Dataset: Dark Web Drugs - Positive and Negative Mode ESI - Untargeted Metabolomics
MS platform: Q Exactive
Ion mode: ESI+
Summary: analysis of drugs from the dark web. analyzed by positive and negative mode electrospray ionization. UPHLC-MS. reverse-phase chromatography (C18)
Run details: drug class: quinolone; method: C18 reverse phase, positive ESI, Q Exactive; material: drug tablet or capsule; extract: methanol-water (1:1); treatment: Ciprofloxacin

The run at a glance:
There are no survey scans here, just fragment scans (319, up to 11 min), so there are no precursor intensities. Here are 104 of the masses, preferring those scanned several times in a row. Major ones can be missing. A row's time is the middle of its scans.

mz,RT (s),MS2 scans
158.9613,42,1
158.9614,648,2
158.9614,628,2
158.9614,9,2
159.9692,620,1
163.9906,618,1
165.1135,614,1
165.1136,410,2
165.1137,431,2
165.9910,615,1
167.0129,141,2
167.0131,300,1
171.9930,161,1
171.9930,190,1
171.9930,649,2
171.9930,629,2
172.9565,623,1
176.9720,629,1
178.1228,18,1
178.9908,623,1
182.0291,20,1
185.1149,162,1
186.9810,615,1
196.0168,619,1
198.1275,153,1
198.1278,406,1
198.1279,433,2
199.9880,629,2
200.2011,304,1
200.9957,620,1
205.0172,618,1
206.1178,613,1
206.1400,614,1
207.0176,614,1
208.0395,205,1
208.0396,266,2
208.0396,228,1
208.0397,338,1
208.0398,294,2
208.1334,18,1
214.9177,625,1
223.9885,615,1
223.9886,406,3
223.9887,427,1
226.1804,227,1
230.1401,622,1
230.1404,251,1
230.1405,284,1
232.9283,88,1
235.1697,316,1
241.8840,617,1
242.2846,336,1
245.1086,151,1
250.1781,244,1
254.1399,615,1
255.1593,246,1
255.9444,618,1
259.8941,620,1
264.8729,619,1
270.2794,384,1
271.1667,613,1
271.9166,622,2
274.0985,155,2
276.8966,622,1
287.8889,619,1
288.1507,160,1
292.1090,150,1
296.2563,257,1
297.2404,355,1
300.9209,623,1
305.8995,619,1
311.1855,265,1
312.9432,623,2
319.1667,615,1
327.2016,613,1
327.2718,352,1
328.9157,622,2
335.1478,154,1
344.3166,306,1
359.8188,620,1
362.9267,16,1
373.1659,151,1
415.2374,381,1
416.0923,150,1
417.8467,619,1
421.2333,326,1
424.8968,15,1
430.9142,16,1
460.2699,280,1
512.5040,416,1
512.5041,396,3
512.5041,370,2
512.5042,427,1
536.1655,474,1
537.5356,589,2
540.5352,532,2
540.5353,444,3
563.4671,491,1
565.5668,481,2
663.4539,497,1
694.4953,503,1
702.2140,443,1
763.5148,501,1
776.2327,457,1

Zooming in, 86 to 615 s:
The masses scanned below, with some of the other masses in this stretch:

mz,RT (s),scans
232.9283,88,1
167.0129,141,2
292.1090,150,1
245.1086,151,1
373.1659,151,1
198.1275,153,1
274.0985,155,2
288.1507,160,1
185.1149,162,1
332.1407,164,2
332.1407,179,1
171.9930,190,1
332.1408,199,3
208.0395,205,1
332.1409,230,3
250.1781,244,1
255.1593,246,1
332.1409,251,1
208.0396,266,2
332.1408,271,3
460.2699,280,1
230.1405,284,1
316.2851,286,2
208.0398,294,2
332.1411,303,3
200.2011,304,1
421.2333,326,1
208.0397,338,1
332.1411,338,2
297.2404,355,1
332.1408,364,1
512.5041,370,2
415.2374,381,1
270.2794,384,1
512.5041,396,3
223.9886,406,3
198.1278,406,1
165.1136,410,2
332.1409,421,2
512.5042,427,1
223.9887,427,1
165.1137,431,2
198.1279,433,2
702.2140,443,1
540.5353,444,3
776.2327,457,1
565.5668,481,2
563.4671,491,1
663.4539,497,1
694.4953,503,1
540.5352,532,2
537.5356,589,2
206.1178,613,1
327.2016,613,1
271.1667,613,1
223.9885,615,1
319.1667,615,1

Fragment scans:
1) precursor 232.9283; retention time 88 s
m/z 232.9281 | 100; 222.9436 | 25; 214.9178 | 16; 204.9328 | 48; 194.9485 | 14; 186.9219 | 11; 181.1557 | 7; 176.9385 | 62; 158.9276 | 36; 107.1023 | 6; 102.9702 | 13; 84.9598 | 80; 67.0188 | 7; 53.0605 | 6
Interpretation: Likely inorganic or metal-containing ion. Confidence 0.80.

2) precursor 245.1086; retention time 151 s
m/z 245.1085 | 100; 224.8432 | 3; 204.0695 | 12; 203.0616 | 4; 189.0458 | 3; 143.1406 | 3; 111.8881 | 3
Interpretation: Neutral losses: C3H6 to 203.0616, C4H8 to 189.0458. Candidate ion formulas, none certain: C16H18Cl+, score 0.68. Assuming C16H18Cl+: fragments: 203.0616 C13H12Cl+, 189.0458 C12H10Cl+.

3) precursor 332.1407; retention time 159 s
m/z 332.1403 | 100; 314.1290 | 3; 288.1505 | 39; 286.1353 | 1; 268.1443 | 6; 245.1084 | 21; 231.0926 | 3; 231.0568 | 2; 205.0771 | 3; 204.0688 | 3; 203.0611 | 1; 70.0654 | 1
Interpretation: Likely formula C17H18FN3O3 ([M+H]+, ion C17H19FN3O3+). Confidence 1.00. Likely class: Quinolines and derivatives.
Fragment ions:
  332.1403 C17H19FN3O3+ precursor
  314.1290 C17H17FN3O2+ (H2O lost)
  288.1505 C16H19FN3O+ (CO2 lost)
  245.1084 C14H14FN2O+ (C3H5NO2 lost)
  231.0926 C13H12FN2O+ (C4H7NO2 lost)
  231.0568 C12H8FN2O2+ (C5H11NO lost)
  205.0771 C11H10FN2O+ (C6H9NO2 lost)

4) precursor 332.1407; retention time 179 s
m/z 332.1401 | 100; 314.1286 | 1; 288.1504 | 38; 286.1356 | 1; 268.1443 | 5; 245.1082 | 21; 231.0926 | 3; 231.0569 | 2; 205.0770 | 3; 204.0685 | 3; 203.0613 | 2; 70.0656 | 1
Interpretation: Likely formula C17H18FN3O3 ([M+H]+, ion C17H19FN3O3+). Confidence 1.00. Likely class: Quinolines and derivatives.
Fragment ions:
  332.1401 C17H19FN3O3+ precursor
  288.1504 C16H19FN3O+ (CO2 lost)
  245.1082 C14H14FN2O+ (C3H5NO2 lost)
  231.0926 C13H12FN2O+ (C4H7NO2 lost)
  231.0569 C12H8FN2O2+ (C5H11NO lost)
  205.0770 C11H10FN2O+ (C6H9NO2 lost)
  203.0613 C11H8FN2O+ (C6H11NO2 lost)

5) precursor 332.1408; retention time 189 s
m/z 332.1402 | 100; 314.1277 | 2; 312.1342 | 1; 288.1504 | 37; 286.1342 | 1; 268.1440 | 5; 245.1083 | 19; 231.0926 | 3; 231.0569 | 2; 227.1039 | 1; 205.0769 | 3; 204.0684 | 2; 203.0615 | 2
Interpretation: Likely formula C17H18FN3O3 ([M+H]+, ion C17H19FN3O3+). Confidence 1.00. Likely class: Quinolines and derivatives.
Fragment ions:
  332.1402 C17H19FN3O3+ precursor
  288.1504 C16H19FN3O+ (CO2 lost)
  268.1440 C16H18N3O+ (CHFO2 lost)
  245.1083 C14H14FN2O+ (C3H5NO2 lost)
  231.0926 C13H12FN2O+ (C4H7NO2 lost)
  231.0569 C12H8FN2O2+ (C5H11NO lost)
  205.0769 C11H10FN2O+ (C6H9NO2 lost)
  203.0615 C11H8FN2O+ (C6H11NO2 lost)

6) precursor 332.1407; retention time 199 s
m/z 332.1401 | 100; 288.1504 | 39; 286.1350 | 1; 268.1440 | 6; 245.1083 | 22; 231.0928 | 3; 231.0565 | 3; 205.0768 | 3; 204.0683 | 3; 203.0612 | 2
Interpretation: Likely formula C17H18FN3O3 ([M+H]+, ion C17H19FN3O3+). Confidence 1.00. Likely class: Quinolines and derivatives.
Fragment ions:
  332.1401 C17H19FN3O3+ precursor
  288.1504 C16H19FN3O+ (CO2 lost)
  268.1440 C16H18N3O+ (CHFO2 lost)
  245.1083 C14H14FN2O+ (C3H5NO2 lost)
  231.0928 C13H12FN2O+ (C4H7NO2 lost)
  231.0565 C12H8FN2O2+ (C5H11NO lost)

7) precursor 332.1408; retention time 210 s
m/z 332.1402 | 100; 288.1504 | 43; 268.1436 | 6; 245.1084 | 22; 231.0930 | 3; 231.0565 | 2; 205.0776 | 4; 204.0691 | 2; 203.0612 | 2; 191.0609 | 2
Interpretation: Likely formula C17H18FN3O3 ([M+H]+, ion C17H19FN3O3+). Confidence 1.00.
Fragment ions:
  332.1402 C17H19FN3O3+ precursor
  288.1504 C16H19FN3O+ (CO2 lost)
  268.1436 C16H18N3O+ (CHFO2 lost)
  245.1084 C14H14FN2O+ (C3H5NO2 lost)
  231.0930 C13H12FN2O+ (C4H7NO2 lost)
  231.0565 C12H8FN2O2+ (C5H11NO lost)
  205.0776 C11H10FN2O+ (C6H9NO2 lost)
  203.0612 C11H8FN2O+ (C6H11NO2 lost)

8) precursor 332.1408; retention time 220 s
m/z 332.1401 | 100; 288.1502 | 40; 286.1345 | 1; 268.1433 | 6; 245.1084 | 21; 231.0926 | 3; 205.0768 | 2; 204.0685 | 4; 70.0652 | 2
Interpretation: Likely formula C17H18FN3O3 ([M+H]+, ion C17H19FN3O3+). Confidence 1.00. Likely class: Quinolines and derivatives.
Fragment ions:
  332.1401 C17H19FN3O3+ precursor
  288.1502 C16H19FN3O+ (CO2 lost)
  268.1433 C16H18N3O+ (CHFO2 lost)
  245.1084 C14H14FN2O+ (C3H5NO2 lost)
  231.0926 C13H12FN2O+ (C4H7NO2 lost)

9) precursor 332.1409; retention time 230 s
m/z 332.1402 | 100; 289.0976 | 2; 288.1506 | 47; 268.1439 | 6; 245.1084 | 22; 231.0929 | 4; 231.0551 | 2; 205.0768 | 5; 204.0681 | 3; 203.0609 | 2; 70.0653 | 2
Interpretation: Likely formula C17H18FN3O3 ([M+H]+, ion C17H19FN3O3+). Confidence 1.00. Likely class: Quinolines and derivatives.
Fragment ions:
  332.1402 C17H19FN3O3+ precursor
  288.1506 C16H19FN3O+ (CO2 lost)
  268.1439 C16H18N3O+ (CHFO2 lost)
  245.1084 C14H14FN2O+ (C3H5NO2 lost)
  231.0929 C13H12FN2O+ (C4H7NO2 lost)
  70.0653 C4H8N+

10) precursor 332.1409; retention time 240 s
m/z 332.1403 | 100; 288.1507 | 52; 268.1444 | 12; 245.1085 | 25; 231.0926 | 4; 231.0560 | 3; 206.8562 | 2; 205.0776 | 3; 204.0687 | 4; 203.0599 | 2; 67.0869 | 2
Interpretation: Likely formula C17H18FN3O3 ([M+H]+, ion C17H19FN3O3+). Confidence 1.00. Likely class: Quinolines and derivatives.
Fragment ions:
  332.1403 C17H19FN3O3+ precursor
  288.1507 C16H19FN3O+ (CO2 lost)
  245.1085 C14H14FN2O+ (C3H5NO2 lost)
  231.0926 C13H12FN2O+ (C4H7NO2 lost)
  231.0560 C12H8FN2O2+ (C5H11NO lost)
  205.0776 C11H10FN2O+ (C6H9NO2 lost)

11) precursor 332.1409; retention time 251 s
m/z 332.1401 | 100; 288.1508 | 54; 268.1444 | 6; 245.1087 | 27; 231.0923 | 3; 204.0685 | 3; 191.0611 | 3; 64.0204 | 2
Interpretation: Likely formula C17H18FN3O3 ([M+H]+, ion C17H19FN3O3+). Confidence 0.99. Likely class: Quinolines and derivatives.
Fragment ions:
  332.1401 C17H19FN3O3+ precursor
  288.1508 C16H19FN3O+ (CO2 lost)
  245.1087 C14H14FN2O+ (C3H5NO2 lost)
  191.0611 C10H8FN2O+ (C7H11NO2 lost)

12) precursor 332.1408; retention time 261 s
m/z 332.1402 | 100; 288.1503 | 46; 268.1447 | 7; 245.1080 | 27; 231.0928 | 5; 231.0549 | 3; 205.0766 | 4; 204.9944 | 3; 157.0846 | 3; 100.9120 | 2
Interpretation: Likely formula C17H18FN3O3 ([M+H]+, ion C17H19FN3O3+). Confidence 0.98. Likely class: Quinolines and derivatives.
Fragment ions:
  332.1402 C17H19FN3O3+ precursor
  288.1503 C16H19FN3O+ (CO2 lost)
  231.0928 C13H12FN2O+ (C4H7NO2 lost)

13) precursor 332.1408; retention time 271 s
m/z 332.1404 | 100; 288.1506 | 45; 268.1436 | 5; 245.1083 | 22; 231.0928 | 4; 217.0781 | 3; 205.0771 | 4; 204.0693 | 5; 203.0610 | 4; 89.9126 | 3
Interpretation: Likely formula C17H18FN3O3 ([M+H]+, ion C17H19FN3O3+). Confidence 0.99. Likely class: Quinolines and derivatives.
Fragment ions:
  332.1404 C17H19FN3O3+ precursor
  288.1506 C16H19FN3O+ (CO2 lost)
  268.1436 C16H18N3O+ (CHFO2 lost)
  245.1083 C14H14FN2O+ (C3H5NO2 lost)
  231.0928 C13H12FN2O+ (C4H7NO2 lost)
  205.0771 C11H10FN2O+ (C6H9NO2 lost)
  204.0693 C11H9FN2O+•

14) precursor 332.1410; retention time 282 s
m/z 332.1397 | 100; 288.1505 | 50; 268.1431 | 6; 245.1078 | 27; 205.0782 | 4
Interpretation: Likely formula C17H18FN3O3 ([M+H]+, ion C17H19FN3O3+). Confidence 0.99. Likely class: Quinolines and derivatives.
Fragment ions:
  332.1397 C17H19FN3O3+ precursor
  288.1505 C16H19FN3O+ (CO2 lost)
  268.1431 C16H18N3O+ (CHFO2 lost)

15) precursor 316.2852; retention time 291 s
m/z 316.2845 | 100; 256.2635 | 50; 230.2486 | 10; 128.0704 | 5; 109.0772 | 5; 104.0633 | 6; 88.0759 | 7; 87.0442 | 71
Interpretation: Likely formula C18H37NO3 ([M+H]+, ion C18H38NO3+). Confidence 0.80.
Chance of each structure for C18H37NO3 [M+H]+:
  2-[dodecyl(2-hydroxyethyl)amino]ethyl acetate, CCCCCCCCCCCCN(CCO)CCOC(C)=O (0.51)
  none of these (0.49)
Fragment ions:
  316.2845 C18H38NO3+ precursor
  256.2635 C16H34NO+ (C2H4O2 lost)
  230.2486 C14H32NO+ (C4H6O2 lost)
  128.0704 C6H10NO2+
  88.0759 C4H10NO+
  87.0442 C4H7O2+

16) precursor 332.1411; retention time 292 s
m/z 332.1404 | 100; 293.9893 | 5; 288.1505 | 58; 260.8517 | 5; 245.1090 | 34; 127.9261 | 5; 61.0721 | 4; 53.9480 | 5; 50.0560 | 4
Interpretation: Likely formula C17H18FN3O3 ([M+H]+, ion C17H19FN3O3+). Confidence 0.98. Likely class: Quinolines and derivatives.
Fragment ions:
  332.1404 C17H19FN3O3+ precursor
  288.1505 C16H19FN3O+ (CO2 lost)
  245.1090 C14H14FN2O+ (C3H5NO2 lost)

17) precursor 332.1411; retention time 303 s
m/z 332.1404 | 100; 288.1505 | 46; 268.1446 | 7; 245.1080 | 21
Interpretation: Likely formula C17H18FN3O3 ([M+H]+, ion C17H19FN3O3+). Confidence 0.98.
Fragment ions:
  332.1404 C17H19FN3O3+ precursor
  288.1505 C16H19FN3O+ (CO2 lost)

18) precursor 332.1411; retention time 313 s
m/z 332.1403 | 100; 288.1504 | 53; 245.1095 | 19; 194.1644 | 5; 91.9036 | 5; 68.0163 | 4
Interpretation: Likely formula C17H18FN3O3 ([M+H]+, ion C17H19FN3O3+). Confidence 0.92.
Fragment ions:
  332.1403 C17H19FN3O3+ precursor
  288.1504 C16H19FN3O+ (CO2 lost)

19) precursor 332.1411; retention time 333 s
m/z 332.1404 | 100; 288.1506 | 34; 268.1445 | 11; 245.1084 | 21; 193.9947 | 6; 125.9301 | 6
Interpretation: Likely formula C17H18FN3O3 ([M+H]+, ion C17H19FN3O3+). Confidence 0.98. Likely class: Quinolines and derivatives.
Fragment ions:
  332.1404 C17H19FN3O3+ precursor
  288.1506 C16H19FN3O+ (CO2 lost)
  245.1084 C14H14FN2O+ (C3H5NO2 lost)

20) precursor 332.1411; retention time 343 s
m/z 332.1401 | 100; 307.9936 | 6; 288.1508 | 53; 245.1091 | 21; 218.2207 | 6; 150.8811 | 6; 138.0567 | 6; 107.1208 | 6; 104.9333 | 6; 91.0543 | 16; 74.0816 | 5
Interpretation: Likely formula C17H18FN3O3 ([M+H]+, ion C17H19FN3O3+). Confidence 0.96. Likely class: Quinolines and derivatives.
Fragment ions:
  332.1401 C17H19FN3O3+ precursor
  288.1508 C16H19FN3O+ (CO2 lost)
  245.1091 C14H14FN2O+ (C3H5NO2 lost)
  138.0567 C4H9FNO3+ (C13H10N2 lost)

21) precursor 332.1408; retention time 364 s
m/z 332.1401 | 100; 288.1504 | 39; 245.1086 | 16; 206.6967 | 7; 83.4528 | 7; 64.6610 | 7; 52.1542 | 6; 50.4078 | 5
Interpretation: Likely formula C17H18FN3O3 ([M+H]+, ion C17H19FN3O3+). Confidence 1.00.
Fragment ions:
  332.1401 C17H19FN3O3+ precursor
  288.1504 C16H19FN3O+ (CO2 lost)
  245.1086 C14H14FN2O+ (C3H5NO2 lost)

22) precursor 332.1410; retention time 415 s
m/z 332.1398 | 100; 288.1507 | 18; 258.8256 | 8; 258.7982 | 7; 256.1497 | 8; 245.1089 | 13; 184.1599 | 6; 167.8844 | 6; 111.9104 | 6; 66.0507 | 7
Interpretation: Likely formula C17H18FN3O3 ([M+H]+, ion C17H19FN3O3+).

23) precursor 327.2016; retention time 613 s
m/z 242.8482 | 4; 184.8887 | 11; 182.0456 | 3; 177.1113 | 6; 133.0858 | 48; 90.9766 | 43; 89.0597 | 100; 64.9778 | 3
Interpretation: heptaethylene glycol, OCCOCCOCCOCCOCCOCCOCCO; C14H30O8, [M+H]+. No standard was run. Confidence 0.92. Likely class: Organooxygen compounds. A better scan would help confirm this.
Chance of each structure for C14H30O8 [M+H]+:
  heptaethylene glycol, OCCOCCOCCOCCOCCOCCOCCO (0.92)
  none of these (0.08)
Fragment ions:
  177.1113 C8H17O4+ (piece *CCOCCOCCOCCO)
  133.0858 C6H13O3+ (piece *CCOCCOCCO)
  89.0597 C4H9O2+ (piece *CCOCCO)

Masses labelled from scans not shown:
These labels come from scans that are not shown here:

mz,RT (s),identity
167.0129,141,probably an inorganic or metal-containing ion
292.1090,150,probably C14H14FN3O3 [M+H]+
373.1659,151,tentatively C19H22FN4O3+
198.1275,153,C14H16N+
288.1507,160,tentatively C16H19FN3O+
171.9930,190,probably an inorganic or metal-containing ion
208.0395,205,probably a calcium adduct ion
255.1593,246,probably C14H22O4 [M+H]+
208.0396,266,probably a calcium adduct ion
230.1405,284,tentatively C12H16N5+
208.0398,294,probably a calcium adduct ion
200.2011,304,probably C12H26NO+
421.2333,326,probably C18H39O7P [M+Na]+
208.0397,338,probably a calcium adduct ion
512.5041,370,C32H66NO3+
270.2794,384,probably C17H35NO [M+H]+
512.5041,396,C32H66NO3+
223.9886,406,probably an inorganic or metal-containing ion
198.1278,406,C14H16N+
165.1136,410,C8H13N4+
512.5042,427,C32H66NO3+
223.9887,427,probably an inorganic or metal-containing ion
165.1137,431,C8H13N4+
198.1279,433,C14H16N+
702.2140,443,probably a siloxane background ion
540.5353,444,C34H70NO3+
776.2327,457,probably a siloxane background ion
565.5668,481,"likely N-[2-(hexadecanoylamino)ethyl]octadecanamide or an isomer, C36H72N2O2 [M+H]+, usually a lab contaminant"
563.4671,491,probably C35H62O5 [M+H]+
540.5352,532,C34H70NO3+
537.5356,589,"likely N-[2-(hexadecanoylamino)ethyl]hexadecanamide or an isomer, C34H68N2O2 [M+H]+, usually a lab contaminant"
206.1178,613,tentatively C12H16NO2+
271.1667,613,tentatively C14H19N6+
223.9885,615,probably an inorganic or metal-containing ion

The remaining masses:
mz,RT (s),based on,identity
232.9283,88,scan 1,probably an inorganic or metal-containing ion
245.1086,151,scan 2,unknown
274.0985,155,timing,probably [M+H-H2O]+ of the molecule that gives 292.1090 (C14H14FN3O3)
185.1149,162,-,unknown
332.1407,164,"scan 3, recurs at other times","probably C17H18FN3O3 [M+H]+ (perhaps background, or a peak's tail)"
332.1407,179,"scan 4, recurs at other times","probably C17H18FN3O3 [M+H]+ (perhaps background, or a peak's tail)"
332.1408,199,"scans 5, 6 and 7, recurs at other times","probably C17H18FN3O3 [M+H]+ (perhaps background, or a peak's tail)"
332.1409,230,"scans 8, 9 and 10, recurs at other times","probably C17H18FN3O3 [M+H]+ (perhaps background, or a peak's tail)"
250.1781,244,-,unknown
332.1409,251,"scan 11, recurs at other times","probably C17H18FN3O3 [M+H]+ (perhaps background, or a peak's tail)"
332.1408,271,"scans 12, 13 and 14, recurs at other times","probably C17H18FN3O3 [M+H]+ (perhaps background, or a peak's tail)"
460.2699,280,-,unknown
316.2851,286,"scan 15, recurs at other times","probably C18H37NO3 [M+H]+ (perhaps background, or a peak's tail)"
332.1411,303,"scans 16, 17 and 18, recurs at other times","probably C17H18FN3O3 [M+H]+ (perhaps background, or a peak's tail)"
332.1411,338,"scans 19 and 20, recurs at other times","probably C17H18FN3O3 [M+H]+ (perhaps background, or a peak's tail)"
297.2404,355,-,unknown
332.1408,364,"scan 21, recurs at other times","probably C17H18FN3O3 [M+H]+ (perhaps background, or a peak's tail)"
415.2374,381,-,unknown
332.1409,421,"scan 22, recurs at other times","probably C17H18FN3O3 [M+H]+ (perhaps background, or a peak's tail)"
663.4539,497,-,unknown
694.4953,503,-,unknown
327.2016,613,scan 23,"likely heptaethylene glycol, C14H30O8 [M+H]+, usually a lab contaminant"
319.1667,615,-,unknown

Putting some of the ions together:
- At 150 s, 2 masses probably come from one molecule, C14H14FN3O3: 292.1090 [M+H]+ and 274.0985 [M+H-H2O]+.